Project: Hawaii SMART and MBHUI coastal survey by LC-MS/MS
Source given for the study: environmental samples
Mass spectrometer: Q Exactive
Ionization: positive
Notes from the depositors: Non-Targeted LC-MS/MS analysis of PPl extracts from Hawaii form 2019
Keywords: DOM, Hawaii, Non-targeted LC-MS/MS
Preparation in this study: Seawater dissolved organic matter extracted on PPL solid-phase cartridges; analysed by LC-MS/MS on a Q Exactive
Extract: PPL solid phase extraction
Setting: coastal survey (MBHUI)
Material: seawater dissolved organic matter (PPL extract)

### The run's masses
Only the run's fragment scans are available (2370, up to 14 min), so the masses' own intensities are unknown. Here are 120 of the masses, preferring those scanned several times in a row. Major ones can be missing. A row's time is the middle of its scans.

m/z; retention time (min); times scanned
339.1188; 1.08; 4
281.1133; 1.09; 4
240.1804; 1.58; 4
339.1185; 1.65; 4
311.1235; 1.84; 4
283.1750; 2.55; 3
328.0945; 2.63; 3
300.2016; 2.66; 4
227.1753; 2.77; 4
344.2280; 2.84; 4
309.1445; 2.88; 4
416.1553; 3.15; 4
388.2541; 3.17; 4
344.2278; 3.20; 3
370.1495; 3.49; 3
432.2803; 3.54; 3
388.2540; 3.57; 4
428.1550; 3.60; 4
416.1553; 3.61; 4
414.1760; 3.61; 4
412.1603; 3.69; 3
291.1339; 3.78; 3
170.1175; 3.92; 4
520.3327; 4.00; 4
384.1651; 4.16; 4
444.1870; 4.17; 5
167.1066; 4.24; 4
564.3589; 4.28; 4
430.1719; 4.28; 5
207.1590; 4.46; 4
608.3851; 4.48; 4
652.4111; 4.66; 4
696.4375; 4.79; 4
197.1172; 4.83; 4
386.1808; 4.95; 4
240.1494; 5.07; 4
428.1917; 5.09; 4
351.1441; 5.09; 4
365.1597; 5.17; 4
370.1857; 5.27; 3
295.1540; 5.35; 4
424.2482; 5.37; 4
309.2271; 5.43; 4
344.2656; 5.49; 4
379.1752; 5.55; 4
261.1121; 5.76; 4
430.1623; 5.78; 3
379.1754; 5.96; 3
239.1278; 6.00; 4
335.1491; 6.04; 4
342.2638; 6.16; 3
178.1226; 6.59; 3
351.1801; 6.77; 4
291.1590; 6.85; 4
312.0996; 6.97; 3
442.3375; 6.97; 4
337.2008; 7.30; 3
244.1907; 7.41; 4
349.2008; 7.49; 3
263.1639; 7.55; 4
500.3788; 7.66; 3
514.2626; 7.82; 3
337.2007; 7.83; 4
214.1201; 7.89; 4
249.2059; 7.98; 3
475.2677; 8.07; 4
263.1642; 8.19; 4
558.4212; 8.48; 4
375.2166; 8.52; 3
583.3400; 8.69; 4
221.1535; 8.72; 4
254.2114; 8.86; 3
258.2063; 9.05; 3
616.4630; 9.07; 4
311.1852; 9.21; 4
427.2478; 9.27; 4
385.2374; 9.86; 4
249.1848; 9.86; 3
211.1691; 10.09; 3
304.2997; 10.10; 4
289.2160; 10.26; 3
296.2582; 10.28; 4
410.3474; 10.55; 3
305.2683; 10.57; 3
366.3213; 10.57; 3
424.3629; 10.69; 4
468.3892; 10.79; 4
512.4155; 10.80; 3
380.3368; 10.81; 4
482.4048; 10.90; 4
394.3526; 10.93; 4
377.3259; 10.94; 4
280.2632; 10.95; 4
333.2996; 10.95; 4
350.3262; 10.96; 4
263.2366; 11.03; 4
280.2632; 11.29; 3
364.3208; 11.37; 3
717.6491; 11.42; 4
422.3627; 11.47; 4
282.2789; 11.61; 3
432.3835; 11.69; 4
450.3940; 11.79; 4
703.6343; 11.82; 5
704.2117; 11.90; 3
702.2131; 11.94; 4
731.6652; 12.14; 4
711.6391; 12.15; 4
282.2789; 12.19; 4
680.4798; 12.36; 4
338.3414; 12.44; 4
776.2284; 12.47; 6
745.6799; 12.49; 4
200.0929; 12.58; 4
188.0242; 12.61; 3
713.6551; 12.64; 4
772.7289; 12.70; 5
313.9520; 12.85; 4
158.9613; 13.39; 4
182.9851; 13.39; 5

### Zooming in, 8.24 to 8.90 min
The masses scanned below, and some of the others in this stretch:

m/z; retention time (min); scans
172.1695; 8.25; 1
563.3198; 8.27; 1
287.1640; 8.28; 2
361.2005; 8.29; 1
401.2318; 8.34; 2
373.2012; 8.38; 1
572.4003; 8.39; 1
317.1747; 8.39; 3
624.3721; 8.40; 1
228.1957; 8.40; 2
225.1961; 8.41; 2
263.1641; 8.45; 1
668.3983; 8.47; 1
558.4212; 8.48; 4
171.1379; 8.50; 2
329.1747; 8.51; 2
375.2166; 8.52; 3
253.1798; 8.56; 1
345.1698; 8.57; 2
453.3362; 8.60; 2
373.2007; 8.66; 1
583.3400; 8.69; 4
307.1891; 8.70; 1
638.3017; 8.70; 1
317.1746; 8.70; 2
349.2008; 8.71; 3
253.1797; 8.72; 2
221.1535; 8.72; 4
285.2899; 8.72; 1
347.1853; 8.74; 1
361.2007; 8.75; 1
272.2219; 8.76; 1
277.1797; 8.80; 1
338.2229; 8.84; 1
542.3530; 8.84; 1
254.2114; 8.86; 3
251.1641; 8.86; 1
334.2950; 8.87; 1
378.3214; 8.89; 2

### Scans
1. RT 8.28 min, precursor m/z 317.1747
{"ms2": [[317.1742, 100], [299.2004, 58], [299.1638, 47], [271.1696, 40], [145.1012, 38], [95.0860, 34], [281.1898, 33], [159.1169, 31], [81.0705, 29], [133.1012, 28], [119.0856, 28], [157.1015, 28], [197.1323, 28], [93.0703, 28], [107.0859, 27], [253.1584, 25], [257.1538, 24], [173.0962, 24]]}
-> Neutral losses: H2O to 299.1638, CH2O2 to 271.1696, C2H4O2 to 257.1538, CH2O2 + H2O to 253.1584. Assigned product ions: 271.1696 C18H23O2+, 159.1169 C12H15+, 95.0860 C7H11+, 81.0705 C6H9+. Likely formula C19H24O4 ([M+H]+, ion C19H25O4+). (p = 0.72)

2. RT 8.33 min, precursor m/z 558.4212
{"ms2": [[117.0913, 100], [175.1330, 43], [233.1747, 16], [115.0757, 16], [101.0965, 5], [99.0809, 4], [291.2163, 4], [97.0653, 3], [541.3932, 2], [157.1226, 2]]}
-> Fragment formulas: 175.1330 C9H19O3+, 117.0913 C6H13O2+. Tentatively PPG (9), CC(O)COC(C)COC(C)COC(C)COC(C)COC(C)COC(C)COC(C)COC(C)CO (C27H56O10, [M+NH4]+). (p = 0.67). Class: Organooxygen compounds.
Ranked candidates for C27H56O10 [M+NH4]+: PPG (9), CC(O)COC(C)COC(C)COC(C)COC(C)COC(C)COC(C)COC(C)COC(C)CO, p=67% | not listed, p=33%

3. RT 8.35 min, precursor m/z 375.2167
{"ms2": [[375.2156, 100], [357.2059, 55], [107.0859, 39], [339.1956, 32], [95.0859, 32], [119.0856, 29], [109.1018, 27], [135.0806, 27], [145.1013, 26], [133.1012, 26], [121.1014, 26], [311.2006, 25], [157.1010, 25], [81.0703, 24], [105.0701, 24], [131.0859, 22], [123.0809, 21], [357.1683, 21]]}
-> Composition C22H31O5+; not identified further. (p = 1.00)

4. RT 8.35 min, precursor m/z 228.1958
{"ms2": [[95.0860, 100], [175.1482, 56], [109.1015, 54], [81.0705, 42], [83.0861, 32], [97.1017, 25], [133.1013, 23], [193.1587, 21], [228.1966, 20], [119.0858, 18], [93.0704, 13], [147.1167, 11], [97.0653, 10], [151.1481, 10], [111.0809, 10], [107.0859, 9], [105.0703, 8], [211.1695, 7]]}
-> Assigned product ions: 175.1482 C13H19+, 109.1015 C8H13+, 95.0860 C7H11+. Composition C13H26NO2+; not identified further. (p = 1.00) Class: Fatty Acyls.

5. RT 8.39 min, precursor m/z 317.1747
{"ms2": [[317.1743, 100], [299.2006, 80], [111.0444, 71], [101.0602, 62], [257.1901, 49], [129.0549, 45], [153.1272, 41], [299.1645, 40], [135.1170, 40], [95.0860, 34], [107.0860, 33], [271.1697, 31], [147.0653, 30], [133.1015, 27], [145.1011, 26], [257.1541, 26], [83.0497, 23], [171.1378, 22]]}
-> Neutral losses: H2O to 299.1645, CH2O2 to 271.1697, C2H4O2 to 257.1541. Composition C19H25O4+; not identified further. (p = 0.98)

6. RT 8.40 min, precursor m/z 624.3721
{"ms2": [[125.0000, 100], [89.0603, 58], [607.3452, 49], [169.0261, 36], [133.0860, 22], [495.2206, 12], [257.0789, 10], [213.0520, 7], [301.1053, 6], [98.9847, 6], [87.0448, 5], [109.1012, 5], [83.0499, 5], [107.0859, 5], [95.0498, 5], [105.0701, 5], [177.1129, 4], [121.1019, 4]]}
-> By mass alone: 109.1012 C8H13+, 107.0859 C8H11+, 89.0603 C4H9O2+. Commonly read as 89.0603 (polyethylene glycol unit), though other structures fit. Formula candidates: C31H55NNaO10+ 0.42. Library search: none.

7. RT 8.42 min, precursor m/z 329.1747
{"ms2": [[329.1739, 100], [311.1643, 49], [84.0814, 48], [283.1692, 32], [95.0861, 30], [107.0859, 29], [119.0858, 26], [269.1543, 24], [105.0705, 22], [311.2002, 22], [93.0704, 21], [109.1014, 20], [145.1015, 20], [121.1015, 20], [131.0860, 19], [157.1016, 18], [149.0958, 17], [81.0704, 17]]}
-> Neutral losses: H2O to 311.1643, CH2O2 to 283.1692, C2H4O2 to 269.1543. By mass alone: 119.0858 C9H11+, 107.0859 C8H11+, 105.0705 C8H9+, 95.0861 C7H11+, 84.0814 C5H10N+. Commonly read as 84.0814 (lysine or pipecolate immonium), though other structures fit. No formula scored well. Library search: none.

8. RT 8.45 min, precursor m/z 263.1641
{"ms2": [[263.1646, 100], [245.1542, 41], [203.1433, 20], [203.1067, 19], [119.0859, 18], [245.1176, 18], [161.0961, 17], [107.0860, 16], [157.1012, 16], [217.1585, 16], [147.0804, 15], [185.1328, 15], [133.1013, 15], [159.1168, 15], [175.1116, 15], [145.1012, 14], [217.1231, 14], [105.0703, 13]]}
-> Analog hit: Damsin | C=C1C(=O)OC2C1CCC(C)C1CCC(=O)C12C | [M+H]+ | delta +14.0157 | +CH2. 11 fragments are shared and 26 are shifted. Likely C16H22O3, observed as [M+H]+. Suggests one more CH2 (methylated form or homolog). The scaffold is a hypothesis.

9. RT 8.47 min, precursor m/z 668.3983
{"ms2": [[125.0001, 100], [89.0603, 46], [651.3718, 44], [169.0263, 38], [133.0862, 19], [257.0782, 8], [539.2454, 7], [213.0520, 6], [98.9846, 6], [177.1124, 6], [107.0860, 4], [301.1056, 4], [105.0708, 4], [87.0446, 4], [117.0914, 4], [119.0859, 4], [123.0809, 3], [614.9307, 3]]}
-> Fragment formulas: 651.3718 C33H56NaO11+, 177.1124 C8H17O4+, 107.0860 C8H11+, 89.0603 C4H9O2+. Level 4: C33H59NO11 | [M+Na]+.

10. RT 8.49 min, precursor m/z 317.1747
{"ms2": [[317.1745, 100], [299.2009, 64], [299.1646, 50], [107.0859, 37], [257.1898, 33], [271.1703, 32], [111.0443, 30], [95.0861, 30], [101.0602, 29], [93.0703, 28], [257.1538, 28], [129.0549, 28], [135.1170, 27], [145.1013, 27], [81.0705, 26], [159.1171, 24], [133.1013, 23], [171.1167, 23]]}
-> Neutral losses: H2O to 299.1646, CH2O2 to 271.1703, C2H4O2 to 257.1538, C6H10O4 to 171.1167. Composition C19H25O4+; not identified further. (p = 0.99)

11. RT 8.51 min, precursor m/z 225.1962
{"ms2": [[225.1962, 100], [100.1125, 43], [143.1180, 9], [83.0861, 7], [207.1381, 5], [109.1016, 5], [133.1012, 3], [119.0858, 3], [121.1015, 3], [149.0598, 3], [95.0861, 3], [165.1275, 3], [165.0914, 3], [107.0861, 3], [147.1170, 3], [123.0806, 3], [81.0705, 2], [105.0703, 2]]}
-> Likely Dicyclohexylurea, O=C(NC1CCCCC1)NC1CCCCC1 (C13H24N2O, [M+H]+). (p = 0.70).
Ranked candidates for C13H24N2O [M+H]+: Dicyclohexylurea, O=C(NC1CCCCC1)NC1CCCCC1, p=70% | not listed, p=30%

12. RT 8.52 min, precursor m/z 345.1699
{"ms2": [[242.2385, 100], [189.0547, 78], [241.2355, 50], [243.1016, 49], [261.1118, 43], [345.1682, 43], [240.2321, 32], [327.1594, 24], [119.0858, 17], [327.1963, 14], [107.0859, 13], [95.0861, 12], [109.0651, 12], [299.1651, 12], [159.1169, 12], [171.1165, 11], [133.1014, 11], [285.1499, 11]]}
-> Neutral losses: H2O to 327.1594, CH2O2 to 299.1651, C2H4O2 to 285.1499. Composition C20H25O5+; not identified further. (p = 0.98)

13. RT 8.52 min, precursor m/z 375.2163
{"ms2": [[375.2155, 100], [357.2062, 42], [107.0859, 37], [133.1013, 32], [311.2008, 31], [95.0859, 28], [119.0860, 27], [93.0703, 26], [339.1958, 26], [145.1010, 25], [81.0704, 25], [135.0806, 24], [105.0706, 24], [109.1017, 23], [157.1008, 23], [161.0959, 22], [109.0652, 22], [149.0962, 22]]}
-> Peaks explained: 357.2062 C22H29O4+, 107.0859 C8H11+. Composition C22H31O5+; not identified further. (p = 0.99)

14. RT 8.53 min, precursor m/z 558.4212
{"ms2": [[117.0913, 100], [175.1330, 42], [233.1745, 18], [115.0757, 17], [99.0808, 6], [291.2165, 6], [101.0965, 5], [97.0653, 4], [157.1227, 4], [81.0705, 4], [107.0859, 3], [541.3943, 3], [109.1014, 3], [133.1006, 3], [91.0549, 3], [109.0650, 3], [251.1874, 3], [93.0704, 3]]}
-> Tentatively PPG (9), CC(O)COC(C)COC(C)COC(C)COC(C)COC(C)COC(C)COC(C)COC(C)CO (C27H56O10, [M+NH4]+). (p = 0.65). Class: Organooxygen compounds.
Ranked candidates for C27H56O10 [M+NH4]+: PPG (9), CC(O)COC(C)COC(C)COC(C)COC(C)COC(C)COC(C)COC(C)COC(C)CO, p=65% | not listed, p=35%

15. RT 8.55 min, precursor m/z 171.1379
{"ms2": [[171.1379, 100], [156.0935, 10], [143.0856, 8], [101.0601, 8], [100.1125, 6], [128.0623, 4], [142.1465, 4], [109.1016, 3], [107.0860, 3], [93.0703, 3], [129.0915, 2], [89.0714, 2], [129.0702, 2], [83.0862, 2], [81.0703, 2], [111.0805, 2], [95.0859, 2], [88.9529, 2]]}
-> Neutral losses: C3H6 to 129.0915. Likely formula C10H18O2 ([M+H]+, ion C10H19O2+).

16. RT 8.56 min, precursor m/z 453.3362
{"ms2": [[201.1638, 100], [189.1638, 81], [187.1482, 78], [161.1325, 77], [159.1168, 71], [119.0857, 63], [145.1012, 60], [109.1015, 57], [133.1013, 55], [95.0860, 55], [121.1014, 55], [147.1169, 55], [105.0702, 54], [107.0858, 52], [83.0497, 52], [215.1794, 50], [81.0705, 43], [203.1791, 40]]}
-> Composition C30H45O3+; not identified further. (p = 1.00) Class: Prenol lipids.

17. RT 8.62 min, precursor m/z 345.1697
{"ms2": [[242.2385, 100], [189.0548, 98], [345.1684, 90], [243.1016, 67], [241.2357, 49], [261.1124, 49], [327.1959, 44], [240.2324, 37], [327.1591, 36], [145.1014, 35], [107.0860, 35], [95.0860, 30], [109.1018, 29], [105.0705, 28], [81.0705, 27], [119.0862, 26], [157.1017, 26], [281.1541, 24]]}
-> Neutral losses: H2O to 327.1591, CH2O2 + H2O to 281.1541. Composition C20H25O5+; not identified further. (p = 0.98)

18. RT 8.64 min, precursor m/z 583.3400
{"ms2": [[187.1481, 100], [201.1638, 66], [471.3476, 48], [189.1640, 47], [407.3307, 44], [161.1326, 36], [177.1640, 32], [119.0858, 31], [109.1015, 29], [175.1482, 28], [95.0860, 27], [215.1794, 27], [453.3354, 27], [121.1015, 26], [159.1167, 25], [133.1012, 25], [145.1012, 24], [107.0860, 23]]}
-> By mass alone: 161.1326 C12H17+, 159.1167 C12H15+, 119.0858 C9H11+, 109.1015 C8H13+, 95.0860 C7H11+. Formula candidates: C31H52O8P+ 0.26. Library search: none.

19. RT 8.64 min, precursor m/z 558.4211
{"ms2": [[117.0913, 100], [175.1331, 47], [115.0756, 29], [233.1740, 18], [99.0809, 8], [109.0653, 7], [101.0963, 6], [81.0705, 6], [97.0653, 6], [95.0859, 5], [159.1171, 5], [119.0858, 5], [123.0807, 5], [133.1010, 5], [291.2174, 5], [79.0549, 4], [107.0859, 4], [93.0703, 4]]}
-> Fragments: 175.1331 C9H19O3+, 117.0913 C6H13O2+. Likely PPG (9), CC(O)COC(C)COC(C)COC(C)COC(C)COC(C)COC(C)COC(C)COC(C)CO (C27H56O10, [M+NH4]+). (p = 0.80).
Ranked candidates for C27H56O10 [M+NH4]+: PPG (9), CC(O)COC(C)COC(C)COC(C)COC(C)COC(C)COC(C)COC(C)COC(C)CO, p=80% | not listed, p=20%

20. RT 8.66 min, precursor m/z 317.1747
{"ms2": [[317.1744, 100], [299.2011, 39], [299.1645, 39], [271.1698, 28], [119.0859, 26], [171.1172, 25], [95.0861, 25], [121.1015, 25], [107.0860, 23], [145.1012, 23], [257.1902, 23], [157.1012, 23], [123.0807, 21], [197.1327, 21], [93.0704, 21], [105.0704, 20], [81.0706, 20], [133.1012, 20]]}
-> Neutral losses: H2O to 299.1645, CH2O2 to 271.1698, C6H10O4 to 171.1172. Likely formula C19H24O4 ([M+H]+, ion C19H25O4+). (p = 0.72)

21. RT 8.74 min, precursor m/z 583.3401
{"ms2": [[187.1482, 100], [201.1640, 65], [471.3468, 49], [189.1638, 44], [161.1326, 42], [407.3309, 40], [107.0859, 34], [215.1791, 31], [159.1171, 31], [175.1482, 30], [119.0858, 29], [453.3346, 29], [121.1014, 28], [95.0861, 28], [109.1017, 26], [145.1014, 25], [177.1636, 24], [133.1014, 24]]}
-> By mass alone: 161.1326 C12H17+, 159.1171 C12H15+, 119.0858 C9H11+, 107.0859 C8H11+, 95.0861 C7H11+. No formula scored well. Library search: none.

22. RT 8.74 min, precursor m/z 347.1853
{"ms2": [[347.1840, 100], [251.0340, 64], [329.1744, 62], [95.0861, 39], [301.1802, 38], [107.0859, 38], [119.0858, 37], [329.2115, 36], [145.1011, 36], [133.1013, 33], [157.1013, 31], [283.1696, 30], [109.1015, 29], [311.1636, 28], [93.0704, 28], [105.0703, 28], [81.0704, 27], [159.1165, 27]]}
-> Neutral losses: CH2O2 to 301.1802, CH2O2 + H2O to 283.1696. Composition C20H27O5+; not identified further. (p = 1.00)

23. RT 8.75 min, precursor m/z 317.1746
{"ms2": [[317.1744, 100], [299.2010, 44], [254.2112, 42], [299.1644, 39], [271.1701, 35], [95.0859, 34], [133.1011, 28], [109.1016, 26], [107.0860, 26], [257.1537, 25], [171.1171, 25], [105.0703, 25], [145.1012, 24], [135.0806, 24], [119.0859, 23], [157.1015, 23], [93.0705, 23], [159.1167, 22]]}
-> Neutral losses: H2O to 299.1644, CH2O2 to 271.1701, C2H4O2 to 257.1537, C6H10O4 to 171.1171. Assigned ions: 299.1644 C19H23O3+, 271.1701 C18H23O2+. Likely formula C19H24O4 ([M+H]+, ion C19H25O4+). (p = 0.70)

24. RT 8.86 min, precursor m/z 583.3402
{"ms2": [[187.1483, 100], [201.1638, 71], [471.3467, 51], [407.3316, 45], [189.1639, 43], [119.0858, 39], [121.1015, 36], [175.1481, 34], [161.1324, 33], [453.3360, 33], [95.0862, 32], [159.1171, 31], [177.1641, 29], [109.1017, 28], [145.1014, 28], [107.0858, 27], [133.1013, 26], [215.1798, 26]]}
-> By mass alone: 161.1324 C12H17+, 159.1171 C12H15+, 119.0858 C9H11+, 109.1017 C8H13+, 95.0862 C7H11+. Formula candidates: C31H52O8P+ 0.14. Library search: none.

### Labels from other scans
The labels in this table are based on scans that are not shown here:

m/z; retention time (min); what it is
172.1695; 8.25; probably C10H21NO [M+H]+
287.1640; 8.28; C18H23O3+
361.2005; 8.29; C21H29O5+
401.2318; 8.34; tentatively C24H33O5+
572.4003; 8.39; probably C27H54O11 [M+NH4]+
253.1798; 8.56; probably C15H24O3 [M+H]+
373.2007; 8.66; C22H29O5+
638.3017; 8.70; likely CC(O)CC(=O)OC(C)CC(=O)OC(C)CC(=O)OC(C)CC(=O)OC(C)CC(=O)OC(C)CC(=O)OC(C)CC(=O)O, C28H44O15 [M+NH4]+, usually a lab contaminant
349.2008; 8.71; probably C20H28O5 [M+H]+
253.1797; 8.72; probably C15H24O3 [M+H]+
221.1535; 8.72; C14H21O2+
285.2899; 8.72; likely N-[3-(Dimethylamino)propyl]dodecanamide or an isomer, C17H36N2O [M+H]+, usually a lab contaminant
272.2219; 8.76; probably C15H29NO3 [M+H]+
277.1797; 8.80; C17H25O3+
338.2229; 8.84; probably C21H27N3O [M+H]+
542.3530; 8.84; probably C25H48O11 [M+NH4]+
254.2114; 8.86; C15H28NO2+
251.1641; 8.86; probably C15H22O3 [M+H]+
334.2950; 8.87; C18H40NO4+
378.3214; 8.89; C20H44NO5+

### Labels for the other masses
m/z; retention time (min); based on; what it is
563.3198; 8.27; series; probably an ethoxylated polymer, one of a series with steps of C2H4O
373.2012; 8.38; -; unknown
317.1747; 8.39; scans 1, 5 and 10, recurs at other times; probably C19H24O4 [M+H]+ (perhaps background, or a peak's tail)
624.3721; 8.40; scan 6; unknown
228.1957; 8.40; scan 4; C13H26NO2+
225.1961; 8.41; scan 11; likely Dicyclohexylurea, C13H24N2O [M+H]+, usually a lab contaminant
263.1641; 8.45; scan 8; probably C16H22O3 [M+H]+
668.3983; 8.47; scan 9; probably C33H59NO11 [M+Na]+
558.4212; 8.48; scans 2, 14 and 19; likely PPG (9), C27H56O10 [M+NH4]+, usually a lab contaminant
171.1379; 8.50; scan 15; probably C10H18O2 [M+H]+
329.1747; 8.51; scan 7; unknown
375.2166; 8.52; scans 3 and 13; C22H31O5+
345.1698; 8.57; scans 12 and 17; C20H25O5+
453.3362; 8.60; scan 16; C30H45O3+
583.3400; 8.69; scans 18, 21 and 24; unknown
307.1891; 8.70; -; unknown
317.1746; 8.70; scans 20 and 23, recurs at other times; probably C19H24O4 [M+H]+ (perhaps background, or a peak's tail)
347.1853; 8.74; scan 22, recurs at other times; C20H27O5+ (perhaps background, or a peak's tail)
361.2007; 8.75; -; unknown